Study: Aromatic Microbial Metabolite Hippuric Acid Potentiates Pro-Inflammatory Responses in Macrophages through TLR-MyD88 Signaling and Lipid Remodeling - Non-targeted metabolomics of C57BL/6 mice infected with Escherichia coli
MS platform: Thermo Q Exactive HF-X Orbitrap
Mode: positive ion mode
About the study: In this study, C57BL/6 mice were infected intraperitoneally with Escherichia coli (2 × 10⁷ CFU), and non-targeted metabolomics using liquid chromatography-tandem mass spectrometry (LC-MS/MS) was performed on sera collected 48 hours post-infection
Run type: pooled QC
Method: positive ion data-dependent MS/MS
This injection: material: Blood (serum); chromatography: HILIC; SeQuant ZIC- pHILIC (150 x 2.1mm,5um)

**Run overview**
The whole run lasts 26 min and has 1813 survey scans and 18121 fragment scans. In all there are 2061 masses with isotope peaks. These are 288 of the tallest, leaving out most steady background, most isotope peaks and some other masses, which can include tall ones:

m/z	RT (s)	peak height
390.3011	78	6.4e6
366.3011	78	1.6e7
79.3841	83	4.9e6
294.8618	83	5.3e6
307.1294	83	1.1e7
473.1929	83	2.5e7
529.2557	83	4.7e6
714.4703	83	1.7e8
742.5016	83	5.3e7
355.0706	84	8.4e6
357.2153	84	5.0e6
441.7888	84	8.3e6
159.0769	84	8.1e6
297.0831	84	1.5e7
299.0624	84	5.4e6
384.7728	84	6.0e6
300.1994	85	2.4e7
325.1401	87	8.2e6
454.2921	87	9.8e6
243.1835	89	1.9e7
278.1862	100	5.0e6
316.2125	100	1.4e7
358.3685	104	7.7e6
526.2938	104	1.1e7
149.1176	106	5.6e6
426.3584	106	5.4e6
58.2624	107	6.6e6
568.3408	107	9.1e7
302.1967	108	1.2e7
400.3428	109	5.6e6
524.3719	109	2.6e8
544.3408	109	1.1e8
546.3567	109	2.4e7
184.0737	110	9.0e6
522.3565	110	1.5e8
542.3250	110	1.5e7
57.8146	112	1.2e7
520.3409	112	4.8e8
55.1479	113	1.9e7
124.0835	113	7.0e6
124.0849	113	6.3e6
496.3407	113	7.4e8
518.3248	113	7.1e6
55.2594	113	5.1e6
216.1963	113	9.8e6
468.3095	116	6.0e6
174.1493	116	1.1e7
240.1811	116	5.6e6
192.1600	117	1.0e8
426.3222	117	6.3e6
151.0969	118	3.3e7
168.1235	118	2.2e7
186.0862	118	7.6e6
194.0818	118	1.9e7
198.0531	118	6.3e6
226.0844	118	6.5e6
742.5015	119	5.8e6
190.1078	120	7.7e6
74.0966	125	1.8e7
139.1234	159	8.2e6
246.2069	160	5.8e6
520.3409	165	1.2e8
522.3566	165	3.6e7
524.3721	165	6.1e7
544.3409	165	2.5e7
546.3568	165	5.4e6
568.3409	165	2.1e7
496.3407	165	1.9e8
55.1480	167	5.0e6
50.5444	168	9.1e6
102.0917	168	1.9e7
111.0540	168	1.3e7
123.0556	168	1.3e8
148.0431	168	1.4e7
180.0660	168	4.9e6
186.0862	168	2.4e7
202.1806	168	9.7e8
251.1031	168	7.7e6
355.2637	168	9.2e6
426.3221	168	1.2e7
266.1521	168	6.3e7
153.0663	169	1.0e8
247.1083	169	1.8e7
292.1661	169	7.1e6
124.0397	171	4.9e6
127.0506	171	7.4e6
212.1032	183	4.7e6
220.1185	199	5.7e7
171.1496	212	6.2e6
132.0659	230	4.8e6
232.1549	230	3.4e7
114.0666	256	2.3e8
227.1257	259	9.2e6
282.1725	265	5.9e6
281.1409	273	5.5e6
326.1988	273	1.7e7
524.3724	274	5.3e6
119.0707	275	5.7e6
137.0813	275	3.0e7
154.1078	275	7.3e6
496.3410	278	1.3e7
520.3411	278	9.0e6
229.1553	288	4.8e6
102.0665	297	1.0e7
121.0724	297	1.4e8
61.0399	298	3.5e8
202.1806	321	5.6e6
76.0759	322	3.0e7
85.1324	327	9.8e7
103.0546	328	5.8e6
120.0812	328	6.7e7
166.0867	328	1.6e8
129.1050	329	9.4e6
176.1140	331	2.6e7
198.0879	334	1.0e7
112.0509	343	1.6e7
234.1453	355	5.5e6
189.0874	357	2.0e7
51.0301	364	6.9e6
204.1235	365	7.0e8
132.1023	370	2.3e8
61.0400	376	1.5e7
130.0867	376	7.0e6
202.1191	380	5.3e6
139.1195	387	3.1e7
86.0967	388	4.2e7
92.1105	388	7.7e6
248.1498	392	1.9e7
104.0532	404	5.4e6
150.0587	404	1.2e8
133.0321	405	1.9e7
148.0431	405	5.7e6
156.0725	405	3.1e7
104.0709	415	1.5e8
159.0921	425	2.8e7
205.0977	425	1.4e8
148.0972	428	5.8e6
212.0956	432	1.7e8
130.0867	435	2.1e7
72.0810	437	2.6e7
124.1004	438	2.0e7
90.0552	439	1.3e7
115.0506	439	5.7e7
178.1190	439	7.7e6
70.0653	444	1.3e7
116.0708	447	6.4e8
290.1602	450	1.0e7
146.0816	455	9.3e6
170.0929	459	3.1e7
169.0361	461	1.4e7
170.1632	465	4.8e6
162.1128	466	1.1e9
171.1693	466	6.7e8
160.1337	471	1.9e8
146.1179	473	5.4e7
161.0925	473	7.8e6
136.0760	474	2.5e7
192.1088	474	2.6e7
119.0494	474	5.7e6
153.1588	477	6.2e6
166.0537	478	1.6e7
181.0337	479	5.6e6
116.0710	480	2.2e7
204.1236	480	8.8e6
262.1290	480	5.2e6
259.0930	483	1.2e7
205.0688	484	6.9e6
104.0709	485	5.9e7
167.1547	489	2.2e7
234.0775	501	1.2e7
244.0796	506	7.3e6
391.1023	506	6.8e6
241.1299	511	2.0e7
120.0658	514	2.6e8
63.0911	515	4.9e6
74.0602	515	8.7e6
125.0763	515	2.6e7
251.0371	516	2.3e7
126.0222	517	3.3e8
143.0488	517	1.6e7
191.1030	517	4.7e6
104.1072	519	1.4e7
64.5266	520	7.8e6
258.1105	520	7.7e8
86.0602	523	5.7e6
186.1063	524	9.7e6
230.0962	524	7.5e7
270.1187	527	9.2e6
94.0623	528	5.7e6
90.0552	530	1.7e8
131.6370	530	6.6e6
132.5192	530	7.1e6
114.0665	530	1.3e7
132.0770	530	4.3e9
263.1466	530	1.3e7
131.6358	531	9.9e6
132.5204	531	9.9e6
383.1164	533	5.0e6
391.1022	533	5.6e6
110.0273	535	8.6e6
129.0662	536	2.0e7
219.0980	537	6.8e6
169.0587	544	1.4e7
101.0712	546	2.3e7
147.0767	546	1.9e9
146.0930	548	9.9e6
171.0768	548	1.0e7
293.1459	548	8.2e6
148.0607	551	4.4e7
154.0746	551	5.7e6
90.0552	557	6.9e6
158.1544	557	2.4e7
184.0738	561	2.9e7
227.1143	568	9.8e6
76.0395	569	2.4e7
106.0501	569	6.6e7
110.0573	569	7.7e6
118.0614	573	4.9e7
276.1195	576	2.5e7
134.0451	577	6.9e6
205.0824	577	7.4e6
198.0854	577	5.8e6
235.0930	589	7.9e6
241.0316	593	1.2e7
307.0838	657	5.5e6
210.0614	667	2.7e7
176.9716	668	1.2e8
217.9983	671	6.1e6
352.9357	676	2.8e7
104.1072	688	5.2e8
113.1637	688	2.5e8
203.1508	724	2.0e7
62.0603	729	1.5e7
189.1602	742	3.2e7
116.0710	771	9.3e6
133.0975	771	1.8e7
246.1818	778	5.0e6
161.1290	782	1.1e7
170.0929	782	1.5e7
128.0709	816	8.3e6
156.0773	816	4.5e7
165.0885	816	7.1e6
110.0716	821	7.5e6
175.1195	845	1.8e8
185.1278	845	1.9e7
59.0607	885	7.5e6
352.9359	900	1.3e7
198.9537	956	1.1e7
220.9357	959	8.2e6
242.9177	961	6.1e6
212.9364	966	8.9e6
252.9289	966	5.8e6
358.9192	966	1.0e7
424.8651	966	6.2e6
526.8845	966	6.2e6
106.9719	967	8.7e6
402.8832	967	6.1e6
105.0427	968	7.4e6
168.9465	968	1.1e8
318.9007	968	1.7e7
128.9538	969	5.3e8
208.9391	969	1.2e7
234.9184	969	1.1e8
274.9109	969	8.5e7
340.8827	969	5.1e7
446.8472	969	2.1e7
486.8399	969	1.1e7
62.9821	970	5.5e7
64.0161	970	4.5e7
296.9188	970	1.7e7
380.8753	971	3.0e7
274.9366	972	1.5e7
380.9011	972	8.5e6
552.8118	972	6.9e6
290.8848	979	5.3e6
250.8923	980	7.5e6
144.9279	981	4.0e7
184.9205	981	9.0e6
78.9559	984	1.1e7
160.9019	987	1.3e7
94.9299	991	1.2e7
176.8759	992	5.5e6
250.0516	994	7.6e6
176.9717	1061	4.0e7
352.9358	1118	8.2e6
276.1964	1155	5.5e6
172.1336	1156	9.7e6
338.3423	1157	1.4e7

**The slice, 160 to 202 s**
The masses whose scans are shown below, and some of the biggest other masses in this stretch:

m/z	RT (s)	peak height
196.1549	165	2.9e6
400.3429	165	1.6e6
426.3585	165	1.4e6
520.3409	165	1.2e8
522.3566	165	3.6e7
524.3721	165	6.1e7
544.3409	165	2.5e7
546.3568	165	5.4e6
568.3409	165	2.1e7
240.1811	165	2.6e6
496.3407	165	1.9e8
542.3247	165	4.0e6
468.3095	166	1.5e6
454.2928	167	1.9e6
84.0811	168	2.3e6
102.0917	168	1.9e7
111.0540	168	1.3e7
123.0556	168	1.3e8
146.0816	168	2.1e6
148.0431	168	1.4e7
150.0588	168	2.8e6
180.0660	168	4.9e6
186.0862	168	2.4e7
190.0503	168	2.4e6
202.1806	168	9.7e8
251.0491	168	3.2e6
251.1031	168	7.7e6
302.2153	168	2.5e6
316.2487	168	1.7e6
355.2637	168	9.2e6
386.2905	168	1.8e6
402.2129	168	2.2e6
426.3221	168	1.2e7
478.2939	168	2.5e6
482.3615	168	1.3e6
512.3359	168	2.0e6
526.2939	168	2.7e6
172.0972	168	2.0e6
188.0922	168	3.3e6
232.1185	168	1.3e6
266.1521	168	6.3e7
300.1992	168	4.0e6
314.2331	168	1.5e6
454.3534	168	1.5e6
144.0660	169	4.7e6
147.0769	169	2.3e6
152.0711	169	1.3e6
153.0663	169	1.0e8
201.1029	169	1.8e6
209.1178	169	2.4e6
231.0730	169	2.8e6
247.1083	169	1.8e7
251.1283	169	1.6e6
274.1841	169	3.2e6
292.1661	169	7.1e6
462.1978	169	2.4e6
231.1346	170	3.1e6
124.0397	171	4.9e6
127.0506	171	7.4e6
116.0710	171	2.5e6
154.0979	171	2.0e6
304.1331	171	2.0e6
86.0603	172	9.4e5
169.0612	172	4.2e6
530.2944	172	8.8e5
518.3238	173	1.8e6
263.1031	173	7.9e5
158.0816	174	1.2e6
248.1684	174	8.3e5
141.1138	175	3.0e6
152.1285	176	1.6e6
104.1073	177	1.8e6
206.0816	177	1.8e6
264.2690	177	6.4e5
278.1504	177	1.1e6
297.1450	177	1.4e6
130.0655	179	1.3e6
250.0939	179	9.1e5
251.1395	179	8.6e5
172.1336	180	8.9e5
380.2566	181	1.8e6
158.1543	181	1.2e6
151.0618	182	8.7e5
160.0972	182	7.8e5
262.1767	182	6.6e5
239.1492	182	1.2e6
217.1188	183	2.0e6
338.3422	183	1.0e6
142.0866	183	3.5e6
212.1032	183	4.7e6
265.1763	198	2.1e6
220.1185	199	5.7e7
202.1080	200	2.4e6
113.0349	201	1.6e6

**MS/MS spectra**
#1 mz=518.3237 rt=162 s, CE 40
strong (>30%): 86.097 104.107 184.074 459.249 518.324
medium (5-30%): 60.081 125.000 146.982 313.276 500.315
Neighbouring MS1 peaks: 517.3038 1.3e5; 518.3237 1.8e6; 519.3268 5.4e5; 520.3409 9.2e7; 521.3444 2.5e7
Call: C24H50NO7P, [M+Na]+: LPC 16:0 or an isomer (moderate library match).
Assigned peaks:
- 60.081 C3H10N+
- 86.097 C5H12N+
- 104.107 C5H14NO+
- 146.982 C2H5NaO4P+
- 313.276 C19H37O3+
- 459.249 C21H41NaO7P+
- 518.324 C24H50NNaO7P+ (precursor)

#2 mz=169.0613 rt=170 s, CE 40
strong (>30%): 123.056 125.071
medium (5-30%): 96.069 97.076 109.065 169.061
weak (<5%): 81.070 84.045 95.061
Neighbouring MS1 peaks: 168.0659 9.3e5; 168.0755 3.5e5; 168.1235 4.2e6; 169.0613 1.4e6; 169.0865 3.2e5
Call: Ion C7H9N2O3+, likely [M+H]+ of C7H8N2O3; structure open. Estimated probability 0.95.
Possible structures for C7H8N2O3 [M+H]+ (probability):
- 3-(1-methylimidazol-4-yl)-2-oxopropanoic acid, Cn1cnc(CC(=O)C(=O)O)c1: 0.31
- other: 0.69
Assigned peaks:
- 81.070 C6H9+
- 84.045 C4H6NO+
- 95.061 C5H7N2+
- 97.076 C5H9N2+
- 123.056 C6H7N2O+
- 125.071 C6H9N2O+
- 169.061 C7H9N2O3+ (precursor)

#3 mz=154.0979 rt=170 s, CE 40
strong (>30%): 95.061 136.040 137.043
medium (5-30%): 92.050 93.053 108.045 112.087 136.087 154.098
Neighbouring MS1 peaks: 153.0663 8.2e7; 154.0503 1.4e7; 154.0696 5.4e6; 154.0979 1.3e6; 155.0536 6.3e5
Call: Ion formula C7H12N3O+; adduct and structure open. The spectrum may be mixed.

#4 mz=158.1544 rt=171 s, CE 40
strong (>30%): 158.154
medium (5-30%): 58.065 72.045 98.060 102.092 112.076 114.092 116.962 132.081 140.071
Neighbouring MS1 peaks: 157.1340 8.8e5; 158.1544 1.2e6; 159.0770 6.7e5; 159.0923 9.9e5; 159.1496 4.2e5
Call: Best ion formula, uncertain: C9H20NO+.

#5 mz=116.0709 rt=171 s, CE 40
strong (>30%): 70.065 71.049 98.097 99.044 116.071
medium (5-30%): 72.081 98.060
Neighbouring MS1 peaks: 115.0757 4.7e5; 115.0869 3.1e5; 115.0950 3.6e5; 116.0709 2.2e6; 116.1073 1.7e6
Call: Ion C5H10NO2+, likely [M+H]+ of C5H9NO2; structure open. Estimated probability 0.88.
Assigned peaks:
- 70.065 C4H8N+
- 71.049 C4H7O+
- 72.081 C4H10N+
- 98.060 C5H8NO+
- 99.044 C5H7O2+
- 116.071 C5H10NO2+ (precursor)

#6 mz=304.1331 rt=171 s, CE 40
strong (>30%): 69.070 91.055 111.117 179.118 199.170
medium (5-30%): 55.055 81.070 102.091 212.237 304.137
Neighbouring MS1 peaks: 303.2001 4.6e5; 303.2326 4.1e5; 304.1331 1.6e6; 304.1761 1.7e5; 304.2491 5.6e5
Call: Candidate ion formulas, none certain: C12H22N3O4S+, score 0.81. If right, neutral C12H21N3O4S, [M+H]+. If C12H22N3O4S+: peaks explained: 179.118 C10H15N2O+, 111.117 C8H15+, 102.091 C5H12NO+, 91.055 C7H7+, 81.070 C6H9+, 69.070 C5H9+, 55.055 C4H7+.

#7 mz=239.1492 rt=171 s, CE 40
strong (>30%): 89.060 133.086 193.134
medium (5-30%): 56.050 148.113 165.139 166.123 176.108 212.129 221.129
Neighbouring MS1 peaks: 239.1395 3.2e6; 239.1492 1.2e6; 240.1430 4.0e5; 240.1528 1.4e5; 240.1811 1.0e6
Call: Small ions: 166.123 C10H16NO+, 165.139 C10H17N2+, 133.086 C6H13O3+, 89.060 C4H9O2+, 56.050 C3H6N+. Commonly read as 133.086 (polyethylene glycol unit), 89.060 (polyethylene glycol unit), though other structures fit. The spectrum may be mixed.

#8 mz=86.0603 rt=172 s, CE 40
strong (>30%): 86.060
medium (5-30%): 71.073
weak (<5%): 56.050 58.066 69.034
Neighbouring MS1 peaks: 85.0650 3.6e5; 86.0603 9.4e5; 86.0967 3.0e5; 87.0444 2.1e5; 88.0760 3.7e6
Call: Ion C4H8NO+, likely [M+H]+ of C4H7NO; structure open.

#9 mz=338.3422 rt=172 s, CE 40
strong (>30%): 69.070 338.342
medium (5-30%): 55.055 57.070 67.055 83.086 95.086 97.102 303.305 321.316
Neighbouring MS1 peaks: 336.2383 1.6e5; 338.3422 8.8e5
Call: Ion C22H44NO+, likely [M+H]+ of C22H43NO; structure open. Estimated probability 0.92.
Assigned peaks:
- 55.055 C4H7+
- 57.070 C4H9+
- 67.055 C5H7+
- 69.070 C5H9+
- 83.086 C6H11+
- 95.086 C7H11+
- 97.102 C7H13+
- 303.305 C22H39+
- 321.316 C22H41O+
- 338.342 C22H44NO+ (precursor)

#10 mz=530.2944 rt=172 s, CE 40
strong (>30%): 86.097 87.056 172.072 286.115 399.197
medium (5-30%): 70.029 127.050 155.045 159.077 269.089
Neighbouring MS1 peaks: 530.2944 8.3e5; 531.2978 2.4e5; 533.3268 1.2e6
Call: Ion C22H40N7O8+, likely [M+H]+ of C22H39N7O8; structure open. Estimated probability 0.97. Class: Polypeptides.
Assigned peaks:
- 70.029 C3H4NO+
- 86.097 C5H12N+
- 87.056 C3H7N2O+
- 127.050 C5H7N2O2+
- 155.045 C6H7N2O3+
- 159.077 C6H11N2O3+
- 172.072 C6H10N3O3+
- 269.089 C10H13N4O5+
- 286.115 C10H16N5O5+

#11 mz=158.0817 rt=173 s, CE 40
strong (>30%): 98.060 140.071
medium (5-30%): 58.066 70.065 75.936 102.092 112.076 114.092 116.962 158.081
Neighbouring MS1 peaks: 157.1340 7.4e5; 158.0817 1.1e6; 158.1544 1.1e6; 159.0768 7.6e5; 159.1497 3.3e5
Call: Best ion formula, uncertain: C7H12NO3+. The call may need more than this one scan. Estimated probability 0.62. The spectrum may be mixed.
Assigned peaks:
- 58.066 C3H8N+
- 70.065 C4H8N+
- 98.060 C5H8NO+
- 102.092 C5H12NO+
- 112.076 C6H10NO+
- 114.092 C6H12NO+
- 140.071 C7H10NO2+
- 158.081 C7H12NO3+ (precursor)

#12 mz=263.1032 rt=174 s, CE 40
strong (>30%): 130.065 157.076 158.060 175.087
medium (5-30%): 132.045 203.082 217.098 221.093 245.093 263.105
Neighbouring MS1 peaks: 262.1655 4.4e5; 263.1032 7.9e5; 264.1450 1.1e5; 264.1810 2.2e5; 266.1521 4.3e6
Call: Ion C13H15N2O4+, likely [M+H]+ of C13H14N2O4; structure open. Estimated probability 0.97. Class: Indoles and derivatives.
Possible structures for C13H14N2O4 [M+H]+ (probability):
- CC(=O)N1C(C(=O)O)CC2(O)c3ccccc3NC12: 0.40
- 2-acetamido-3-(2-oxo-1,3-dihydroindol-3-yl)propanoic acid, CC(=O)NC(CC1C(=O)Nc2ccccc21)C(=O)O: 0.16
- other: 0.44
Assigned peaks:
- 130.065 C9H8N+
- 132.045 C8H6NO+
- 157.076 C10H9N2+
- 158.060 C10H8NO+
- 175.087 C10H11N2O+
- 203.082 C11H11N2O2+
- 217.098 C12H13N2O2+
- 221.093 C11H13N2O3+
- 245.093 C13H13N2O3+
- 263.105 C13H15N2O4+ (precursor)

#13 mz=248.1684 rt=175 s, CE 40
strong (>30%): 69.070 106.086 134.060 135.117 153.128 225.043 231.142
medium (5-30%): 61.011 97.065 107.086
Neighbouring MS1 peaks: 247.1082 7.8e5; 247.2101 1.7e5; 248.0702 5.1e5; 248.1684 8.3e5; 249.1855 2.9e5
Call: Best ion formula, uncertain: C12H26NO2S+. The call may need more than this one scan. Estimated probability 0.54. The spectrum may be mixed.
Assigned peaks:
- 61.011 C2H5S+
- 69.070 C5H9+
- 97.065 C6H9O+
- 106.086 C4H12NO2+
- 107.086 C8H11+
- 135.117 C10H15+
- 153.128 C10H17O+
- 231.142 C12H23O2S+

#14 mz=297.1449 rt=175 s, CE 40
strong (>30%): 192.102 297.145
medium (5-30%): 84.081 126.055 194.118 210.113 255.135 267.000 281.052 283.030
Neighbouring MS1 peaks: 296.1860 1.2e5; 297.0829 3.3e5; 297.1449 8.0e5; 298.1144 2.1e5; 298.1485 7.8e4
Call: Ion C14H21N2O5+, likely [M+H]+ of C14H20N2O5; structure open. Estimated probability 0.94.
Possible structures for C14H20N2O5 [M+H]+ (probability):
- CC(=O)NC(CCCCn1cc(O)c(=O)cc1C)C(=O)O (in silico): 0.07
- CC(=O)NC(CCCCn1ccc(=O)c(O)c1C)C(=O)O (in silico): 0.05
- CC(=O)NC(CCCCNCC(=O)c1ccco1)C(=O)O (in silico): 0.04
- other: 0.84
Assigned peaks:
- 84.081 C5H10N+
- 126.055 C6H8NO2+
- 192.102 C11H14NO2+
- 194.118 C11H16NO2+
- 210.113 C11H16NO3+
- 255.135 C12H19N2O4+
- 297.145 C14H21N2O5+ (precursor)

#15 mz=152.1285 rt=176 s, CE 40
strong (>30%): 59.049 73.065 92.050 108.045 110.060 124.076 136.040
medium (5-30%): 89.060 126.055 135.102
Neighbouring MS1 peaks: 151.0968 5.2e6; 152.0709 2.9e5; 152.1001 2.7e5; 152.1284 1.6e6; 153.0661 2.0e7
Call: Ion formula C6H18NO3+; adduct and structure open. Much of the strong signal is not assigned to this ion.

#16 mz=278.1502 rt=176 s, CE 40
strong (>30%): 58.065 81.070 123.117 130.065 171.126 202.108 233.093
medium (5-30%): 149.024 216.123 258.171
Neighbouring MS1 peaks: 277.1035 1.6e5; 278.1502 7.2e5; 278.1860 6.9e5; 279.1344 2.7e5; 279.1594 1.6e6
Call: Neutral losses: C2H7N to 233.093. Candidate ion formulas, none certain: C14H20N3O3+, score 0.56. If right, neutral C14H19N3O3, [M+H]+. If C14H20N3O3+: assigned ions: 233.093 C12H13N2O3+, 149.024 C8H5O3+, 130.065 C9H8N+, 123.117 C9H15+, 81.070 C6H9+, 58.065 C3H8N+. The spectrum may be mixed.

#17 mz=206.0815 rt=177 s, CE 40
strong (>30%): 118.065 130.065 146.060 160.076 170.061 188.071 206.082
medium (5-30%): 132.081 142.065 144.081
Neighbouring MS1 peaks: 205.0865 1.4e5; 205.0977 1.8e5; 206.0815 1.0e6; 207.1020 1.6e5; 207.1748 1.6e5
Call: Level 2: Indolelactic acid | C11H11NO3 | [M+H]+ | O=C(O)C(O)Cc1c[nH]c2ccccc12.
Assigned peaks:
- 118.065 C8H8N+
- 130.065 C9H8N+ indolylmethyl (quinolinium)
- 132.081 C9H10N+
- 142.065 C10H8N+
- 144.081 C10H10N+
- 146.060 C9H8NO+
- 160.076 C10H10NO+
- 170.061 C11H8NO+
- 188.071 C11H10NO2+
- 206.082 C11H12NO3+ (precursor)

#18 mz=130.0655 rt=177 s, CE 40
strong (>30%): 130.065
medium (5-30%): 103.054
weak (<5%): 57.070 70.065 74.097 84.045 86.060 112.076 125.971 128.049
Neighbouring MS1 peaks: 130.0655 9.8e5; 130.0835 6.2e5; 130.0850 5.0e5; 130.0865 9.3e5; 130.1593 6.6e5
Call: Comes out with scan 17, which has this ion among its fragments, so it may be a piece formed before the scan. From this scan alone: Best ion formula, uncertain: C9H8N+. May be an in-source fragment. The spectrum may be mixed.

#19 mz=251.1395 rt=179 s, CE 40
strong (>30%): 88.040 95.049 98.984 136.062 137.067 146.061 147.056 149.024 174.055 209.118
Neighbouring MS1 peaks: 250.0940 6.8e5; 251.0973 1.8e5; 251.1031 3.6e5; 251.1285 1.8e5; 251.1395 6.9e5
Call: Small ions: 95.049 C6H7O+, 88.040 C3H6NO2+. The spectrum may be mixed.

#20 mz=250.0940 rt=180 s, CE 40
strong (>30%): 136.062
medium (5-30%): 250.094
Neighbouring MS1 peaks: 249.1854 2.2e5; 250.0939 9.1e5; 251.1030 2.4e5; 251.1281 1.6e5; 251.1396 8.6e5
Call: Small ions: 136.062 C5H6N5+. Commonly read as 136.062 (protonated adenine), though other structures fit. Candidate ion formulas, none certain: C10H12N5O3+, score 0.75. If right, neutral C10H11N5O3, [M+H]+.

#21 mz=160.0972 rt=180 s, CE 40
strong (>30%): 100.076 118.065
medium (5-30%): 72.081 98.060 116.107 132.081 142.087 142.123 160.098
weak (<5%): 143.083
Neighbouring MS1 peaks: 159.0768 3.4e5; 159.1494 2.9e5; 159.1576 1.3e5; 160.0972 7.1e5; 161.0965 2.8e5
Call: Likely C2:0 N-Acyl 5-aminovaleric acid, CC(=O)NCCCCC(=O)O (C7H13NO3, [M+H]+). Estimated probability 0.80.
Possible structures for C7H13NO3 [M+H]+ (probability):
- C2:0 N-Acyl 5-aminovaleric acid, CC(=O)NCCCCC(=O)O: 0.80
- other: 0.20
Assigned peaks:
- 72.081 C4H10N+
- 98.060 C5H8NO+
- 100.076 C5H10NO+
- 116.107 C6H14NO+
- 142.087 C7H12NO2+
- 160.098 C7H14NO3+ (precursor)

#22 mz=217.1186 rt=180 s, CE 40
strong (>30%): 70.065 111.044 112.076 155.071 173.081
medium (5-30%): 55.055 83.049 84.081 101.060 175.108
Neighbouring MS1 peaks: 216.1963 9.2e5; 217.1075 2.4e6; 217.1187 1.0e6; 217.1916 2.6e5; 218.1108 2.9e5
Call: Tentatively 2,5-Bis(acetylamino)pentanoic acid, CC(=O)NCCCC(NC(C)=O)C(=O)O or a related isomer (C9H16N2O4, [M+H]+). Estimated probability 0.63. The spectrum may be mixed.
Possible structures for C9H16N2O4 [M+H]+ (probability):
- 2,5-Bis(acetylamino)pentanoic acid, CC(=O)NCCCC(NC(C)=O)C(=O)O: 0.26
- other: 0.74
Assigned peaks:
- 55.055 C4H7+
- 70.065 C4H8N+
- 83.049 C5H7O+
- 84.081 C5H10N+
- 101.060 C5H9O2+
- 111.044 C6H7O2+
- 112.076 C6H10NO+
- 155.071 C8H11O3+
- 173.081 C8H13O4+
- 175.108 C7H15N2O3+

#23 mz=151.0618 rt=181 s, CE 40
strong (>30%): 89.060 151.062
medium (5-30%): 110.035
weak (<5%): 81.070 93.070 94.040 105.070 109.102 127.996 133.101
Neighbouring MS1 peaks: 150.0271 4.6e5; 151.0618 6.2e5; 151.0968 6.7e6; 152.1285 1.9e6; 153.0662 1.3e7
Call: Best ion formula, uncertain: C6H7N4O+. The call may need more than this one scan. The spectrum may be mixed.

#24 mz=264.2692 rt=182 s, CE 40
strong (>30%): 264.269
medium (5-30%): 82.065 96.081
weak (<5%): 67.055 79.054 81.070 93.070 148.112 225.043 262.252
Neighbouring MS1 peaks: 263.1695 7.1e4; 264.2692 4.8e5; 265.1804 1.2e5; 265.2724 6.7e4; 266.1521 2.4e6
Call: Ion formula C18H34N+; adduct and structure open. Estimated probability 0.96.
Assigned peaks:
- 67.055 C5H7+
- 79.054 C6H7+
- 81.070 C6H9+
- 82.065 C5H8N+
- 93.070 C7H9+
- 96.081 C6H10N+
- 264.269 C18H34N+ (precursor)

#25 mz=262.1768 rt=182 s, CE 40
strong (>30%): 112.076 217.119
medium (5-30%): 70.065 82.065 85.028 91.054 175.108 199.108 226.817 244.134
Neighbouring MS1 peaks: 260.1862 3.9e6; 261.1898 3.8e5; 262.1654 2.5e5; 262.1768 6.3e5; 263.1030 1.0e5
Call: Best ion formula, uncertain: C11H24N3O4+. Estimated probability 0.86.
Assigned peaks:
- 70.065 C4H8N+
- 82.065 C5H8N+
- 85.028 C4H5O2+
- 91.054 C7H7+
- 112.076 C6H10NO+
- 175.108 C7H15N2O3+
- 199.108 C9H15N2O3+
- 217.119 C9H17N2O4+

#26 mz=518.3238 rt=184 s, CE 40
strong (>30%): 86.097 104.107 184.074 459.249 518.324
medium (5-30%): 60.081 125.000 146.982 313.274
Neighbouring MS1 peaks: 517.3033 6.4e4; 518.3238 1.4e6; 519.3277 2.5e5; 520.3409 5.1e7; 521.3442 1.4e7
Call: [M+Na]+ of C24H50NO7P. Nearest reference: LPC 16:0; the fit is partial. The spectrum gives chain length, not branching or attachment site.
Assigned peaks:
- 60.081 C3H10N+
- 86.097 C5H12N+
- 104.107 C5H14NO+
- 146.982 C2H5NaO4P+
- 313.274 C19H37O3+
- 459.249 C21H41NaO7P+
- 518.324 C24H50NNaO7P+ (precursor)

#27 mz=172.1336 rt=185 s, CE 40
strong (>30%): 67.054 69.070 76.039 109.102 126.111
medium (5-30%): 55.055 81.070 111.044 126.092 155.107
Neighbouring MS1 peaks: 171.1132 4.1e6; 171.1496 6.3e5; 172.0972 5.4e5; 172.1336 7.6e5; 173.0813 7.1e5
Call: Ion C9H18NO2+, likely [M+H]+ of C9H17NO2; structure open. Estimated probability 0.84. The spectrum may be mixed.
Possible structures for C9H17NO2 [M+H]+ (probability):
- CCC=CCCCNCC(=O)O: 0.20
- other: 0.80
Assigned peaks:
- 55.055 C4H7+
- 67.054 C5H7+
- 69.070 C5H9+
- 76.039 C2H6NO2+
- 81.070 C6H9+
- 109.102 C8H13+
- 126.092 C7H12NO+
- 155.107 C9H15O2+

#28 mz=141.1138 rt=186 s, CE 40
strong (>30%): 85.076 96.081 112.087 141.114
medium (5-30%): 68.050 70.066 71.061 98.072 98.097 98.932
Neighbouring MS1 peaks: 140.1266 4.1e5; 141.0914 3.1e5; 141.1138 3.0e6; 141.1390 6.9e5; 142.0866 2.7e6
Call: Ion C6H13N4+, likely [M+H]+ of C6H12N4; structure open. Estimated probability 0.95. Class: Diazinanes.
Assigned peaks:
- 68.050 C4H6N+
- 70.066 C4H8N+
- 71.061 C3H7N2+
- 85.076 C4H9N2+
- 98.072 C4H8N3+
- 112.087 C5H10N3+
- 141.114 C6H13N4+ (precursor)

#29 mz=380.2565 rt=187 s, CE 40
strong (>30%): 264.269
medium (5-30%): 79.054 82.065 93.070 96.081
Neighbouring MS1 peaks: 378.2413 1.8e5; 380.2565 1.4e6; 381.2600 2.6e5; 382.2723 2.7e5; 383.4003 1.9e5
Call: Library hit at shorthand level: SPBP 18:1;O2 | C18H38NO5P | [M+H]+.
Assigned peaks:
- 79.054 C6H7+
- 82.065 C5H8N+
- 93.070 C7H9+
- 96.081 C6H10N+

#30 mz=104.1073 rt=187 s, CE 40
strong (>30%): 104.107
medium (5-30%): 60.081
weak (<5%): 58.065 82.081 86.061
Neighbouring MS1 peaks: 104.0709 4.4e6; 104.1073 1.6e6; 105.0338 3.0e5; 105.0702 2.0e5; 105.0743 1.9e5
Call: Ion formula C5H14NO+; adduct and structure open. May be an in-source fragment. Estimated probability 1.00.
Assigned peaks:
- 58.065 C3H8N+
- 60.081 C3H10N+
- 104.107 C5H14NO+ (precursor)

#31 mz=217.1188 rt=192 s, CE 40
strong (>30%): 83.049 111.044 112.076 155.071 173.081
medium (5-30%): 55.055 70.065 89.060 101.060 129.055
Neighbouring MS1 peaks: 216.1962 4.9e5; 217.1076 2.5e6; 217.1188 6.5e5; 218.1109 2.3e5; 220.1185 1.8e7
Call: Tentatively 2,5-Bis(acetylamino)pentanoic acid, CC(=O)NCCCC(NC(C)=O)C(=O)O or a related isomer (C9H16N2O4, [M+H]+). A better scan would help confirm this. Estimated probability 0.58. The spectrum may be mixed.
Possible structures for C9H16N2O4 [M+H]+ (probability):
- 2,5-Bis(acetylamino)pentanoic acid, CC(=O)NCCCC(NC(C)=O)C(=O)O: 0.23
- other: 0.77
Assigned peaks:
- 55.055 C4H7+
- 70.065 C4H8N+
- 83.049 C5H7O+
- 89.060 C4H9O2+
- 101.060 C5H9O2+
- 111.044 C6H7O2+
- 112.076 C6H10NO+
- 129.055 C6H9O3+
- 155.071 C8H11O3+
- 173.081 C8H13O4+

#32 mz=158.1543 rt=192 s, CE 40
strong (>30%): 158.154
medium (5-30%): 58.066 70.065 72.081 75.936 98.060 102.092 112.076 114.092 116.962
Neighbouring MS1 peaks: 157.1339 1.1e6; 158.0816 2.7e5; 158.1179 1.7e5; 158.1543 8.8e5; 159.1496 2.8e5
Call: Ion C9H20NO+, likely [M+H]+ of C9H19NO; structure open. Estimated probability 0.86.
Assigned peaks:
- 58.066 C3H8N+
- 70.065 C4H8N+
- 72.081 C4H10N+
- 102.092 C5H12NO+
- 114.092 C6H12NO+
- 158.154 C9H20NO+ (precursor)

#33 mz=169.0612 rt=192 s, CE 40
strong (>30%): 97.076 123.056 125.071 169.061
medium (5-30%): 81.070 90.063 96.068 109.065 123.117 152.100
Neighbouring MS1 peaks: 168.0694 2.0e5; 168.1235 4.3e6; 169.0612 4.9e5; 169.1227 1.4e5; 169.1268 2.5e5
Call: Ion C7H9N2O3+, likely [M+H]+ of C7H8N2O3; structure open. Estimated probability 0.94.
Assigned peaks:
- 81.070 C6H9+
- 97.076 C5H9N2+
- 123.056 C6H7N2O+
- 125.071 C6H9N2O+
- 169.061 C7H9N2O3+ (precursor)

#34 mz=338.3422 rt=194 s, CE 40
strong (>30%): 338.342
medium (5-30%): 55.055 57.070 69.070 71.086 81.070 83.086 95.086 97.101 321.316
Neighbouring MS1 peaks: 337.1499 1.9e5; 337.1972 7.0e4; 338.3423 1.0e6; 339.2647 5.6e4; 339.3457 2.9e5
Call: Ion C22H44NO+, likely [M+H]+ of C22H43NO; structure open. Estimated probability 0.94. Class: Fatty Acyls.
Assigned peaks:
- 55.055 C4H7+
- 57.070 C4H9+
- 69.070 C5H9+
- 71.086 C5H11+
- 81.070 C6H9+
- 83.086 C6H11+
- 95.086 C7H11+
- 97.101 C7H13+
- 321.316 C22H41O+
- 338.342 C22H44NO+ (precursor)

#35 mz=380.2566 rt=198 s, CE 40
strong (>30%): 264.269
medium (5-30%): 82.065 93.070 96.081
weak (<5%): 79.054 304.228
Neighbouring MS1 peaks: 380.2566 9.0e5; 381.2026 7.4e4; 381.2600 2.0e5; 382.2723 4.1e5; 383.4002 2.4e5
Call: [M+H]+ of SPBP 18:1;O2, C18H38NO5P; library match, given at the level the spectrum supports. The places of the oxygens and of any double bond are not determined.
Assigned peaks:
- 79.054 C6H7+
- 82.065 C5H8N+
- 93.070 C7H9+
- 96.081 C6H10N+

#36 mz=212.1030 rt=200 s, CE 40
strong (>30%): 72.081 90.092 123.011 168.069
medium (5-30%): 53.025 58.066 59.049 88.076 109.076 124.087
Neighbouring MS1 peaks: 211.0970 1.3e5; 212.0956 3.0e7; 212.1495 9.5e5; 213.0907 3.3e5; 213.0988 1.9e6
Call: Small ions: 124.087 C6H10N3+, 109.076 C6H9N2+, 90.092 C4H12NO+, 88.076 C4H10NO+, 72.081 C4H10N+, 59.049 C3H7O+, 58.066 C3H8N+. The spectrum may be mixed.

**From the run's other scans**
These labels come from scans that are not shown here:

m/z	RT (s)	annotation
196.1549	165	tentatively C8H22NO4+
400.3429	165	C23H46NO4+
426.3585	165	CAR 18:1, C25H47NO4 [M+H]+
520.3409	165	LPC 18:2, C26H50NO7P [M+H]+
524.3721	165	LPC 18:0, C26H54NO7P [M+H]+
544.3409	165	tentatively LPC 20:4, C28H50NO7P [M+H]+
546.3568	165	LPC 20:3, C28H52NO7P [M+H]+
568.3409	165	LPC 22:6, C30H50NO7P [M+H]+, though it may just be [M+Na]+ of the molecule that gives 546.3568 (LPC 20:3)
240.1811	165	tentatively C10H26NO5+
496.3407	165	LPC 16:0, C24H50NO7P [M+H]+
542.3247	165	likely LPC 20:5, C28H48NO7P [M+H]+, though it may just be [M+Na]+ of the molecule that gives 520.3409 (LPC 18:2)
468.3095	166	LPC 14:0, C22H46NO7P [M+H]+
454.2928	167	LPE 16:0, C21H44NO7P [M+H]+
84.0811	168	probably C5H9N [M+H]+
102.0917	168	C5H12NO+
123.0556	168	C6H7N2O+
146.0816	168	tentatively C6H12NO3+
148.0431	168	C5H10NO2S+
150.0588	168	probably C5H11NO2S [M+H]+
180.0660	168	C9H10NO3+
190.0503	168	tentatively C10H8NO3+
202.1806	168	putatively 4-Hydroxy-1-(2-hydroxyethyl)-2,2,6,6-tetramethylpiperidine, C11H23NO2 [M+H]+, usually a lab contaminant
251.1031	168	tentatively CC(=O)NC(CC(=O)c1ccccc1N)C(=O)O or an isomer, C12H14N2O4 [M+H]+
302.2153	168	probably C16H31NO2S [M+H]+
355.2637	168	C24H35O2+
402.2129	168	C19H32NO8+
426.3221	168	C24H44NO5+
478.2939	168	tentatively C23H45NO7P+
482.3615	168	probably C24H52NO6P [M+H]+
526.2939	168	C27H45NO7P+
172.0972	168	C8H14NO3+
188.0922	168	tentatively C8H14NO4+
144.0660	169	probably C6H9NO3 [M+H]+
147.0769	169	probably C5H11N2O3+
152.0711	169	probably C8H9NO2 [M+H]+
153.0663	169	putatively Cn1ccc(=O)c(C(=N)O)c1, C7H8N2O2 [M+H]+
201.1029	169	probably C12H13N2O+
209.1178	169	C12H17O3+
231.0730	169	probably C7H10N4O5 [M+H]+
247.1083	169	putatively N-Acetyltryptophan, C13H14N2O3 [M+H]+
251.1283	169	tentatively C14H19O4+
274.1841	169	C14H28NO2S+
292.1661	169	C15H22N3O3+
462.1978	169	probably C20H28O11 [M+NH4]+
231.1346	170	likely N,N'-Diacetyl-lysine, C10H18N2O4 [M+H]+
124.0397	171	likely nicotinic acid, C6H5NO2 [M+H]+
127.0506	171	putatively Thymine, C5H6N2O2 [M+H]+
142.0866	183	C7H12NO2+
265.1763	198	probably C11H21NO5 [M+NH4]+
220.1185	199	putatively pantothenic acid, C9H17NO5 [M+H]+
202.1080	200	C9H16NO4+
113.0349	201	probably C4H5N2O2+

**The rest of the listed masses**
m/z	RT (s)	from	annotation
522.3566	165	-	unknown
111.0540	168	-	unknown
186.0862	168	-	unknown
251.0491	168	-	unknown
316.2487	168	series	likely a PEG-type polymer or detergent, in a series with steps of C2H4O
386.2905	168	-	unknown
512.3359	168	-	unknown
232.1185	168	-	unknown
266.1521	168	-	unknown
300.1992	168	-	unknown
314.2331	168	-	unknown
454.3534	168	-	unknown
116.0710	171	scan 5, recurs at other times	probably C5H9NO2 [M+H]+ (perhaps background, or a peak's tail)
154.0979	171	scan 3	probably C7H12N3O+ (the spectrum may be mixed)
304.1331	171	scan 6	unknown
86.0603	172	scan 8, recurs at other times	probably C4H7NO [M+H]+ (perhaps background, or a peak's tail)
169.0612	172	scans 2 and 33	probably C7H8N2O3 [M+H]+
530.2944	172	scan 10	probably C22H39N7O8 [M+H]+
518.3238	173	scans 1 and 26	tentatively LPC 16:0 or an isomer, C24H50NO7P [M+Na]+
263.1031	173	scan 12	probably C13H14N2O4 [M+H]+
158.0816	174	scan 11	tentatively C7H12NO3+ (the spectrum may be mixed)
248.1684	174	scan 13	tentatively C12H26NO2S+ (the spectrum may be mixed)
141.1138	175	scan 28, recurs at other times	probably C6H12N4 [M+H]+ (perhaps background, or a peak's tail)
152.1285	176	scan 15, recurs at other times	probably C6H18NO3+ (the spectrum may be mixed) (perhaps background, or a peak's tail)
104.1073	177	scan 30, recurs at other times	C5H14NO+ (perhaps background, or a peak's tail)
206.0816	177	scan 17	putatively Indolelactic acid, C11H11NO3 [M+H]+
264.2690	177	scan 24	C18H34N+
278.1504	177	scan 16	unknown
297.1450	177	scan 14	probably C14H20N2O5 [M+H]+
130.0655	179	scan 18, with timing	C9H8N+, probably an in-source fragment of the molecule that gives 206.0816 (putatively Indolelactic acid)
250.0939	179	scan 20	unknown
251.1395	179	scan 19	unknown
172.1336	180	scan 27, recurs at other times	probably C9H17NO2 [M+H]+ (the spectrum may be mixed) (perhaps background, or a peak's tail)
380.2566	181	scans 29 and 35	putatively SPBP 18:1;O2, C18H38NO5P [M+H]+
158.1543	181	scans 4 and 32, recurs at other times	probably C9H19NO [M+H]+ (perhaps background, or a peak's tail)
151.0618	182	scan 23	tentatively C6H7N4O+ (the spectrum may be mixed)
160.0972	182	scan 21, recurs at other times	likely C2:0 N-Acyl 5-aminovaleric acid, C7H13NO3 [M+H]+ (perhaps background, or a peak's tail)
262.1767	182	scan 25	tentatively C11H24N3O4+
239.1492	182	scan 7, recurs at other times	unknown (perhaps background, or a peak's tail)
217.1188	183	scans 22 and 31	tentatively 2,5-Bis(acetylamino)pentanoic acid or an isomer, C9H16N2O4 [M+H]+ (the spectrum may be mixed)
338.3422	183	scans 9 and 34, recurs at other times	probably C22H43NO [M+H]+ (perhaps background, or a peak's tail)
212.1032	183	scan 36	unknown

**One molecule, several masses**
- At 177 s, 2 masses probably come from one molecule, putatively Indolelactic acid (C11H11NO3): 206.0816 [M+H]+ and 130.0655 fragment.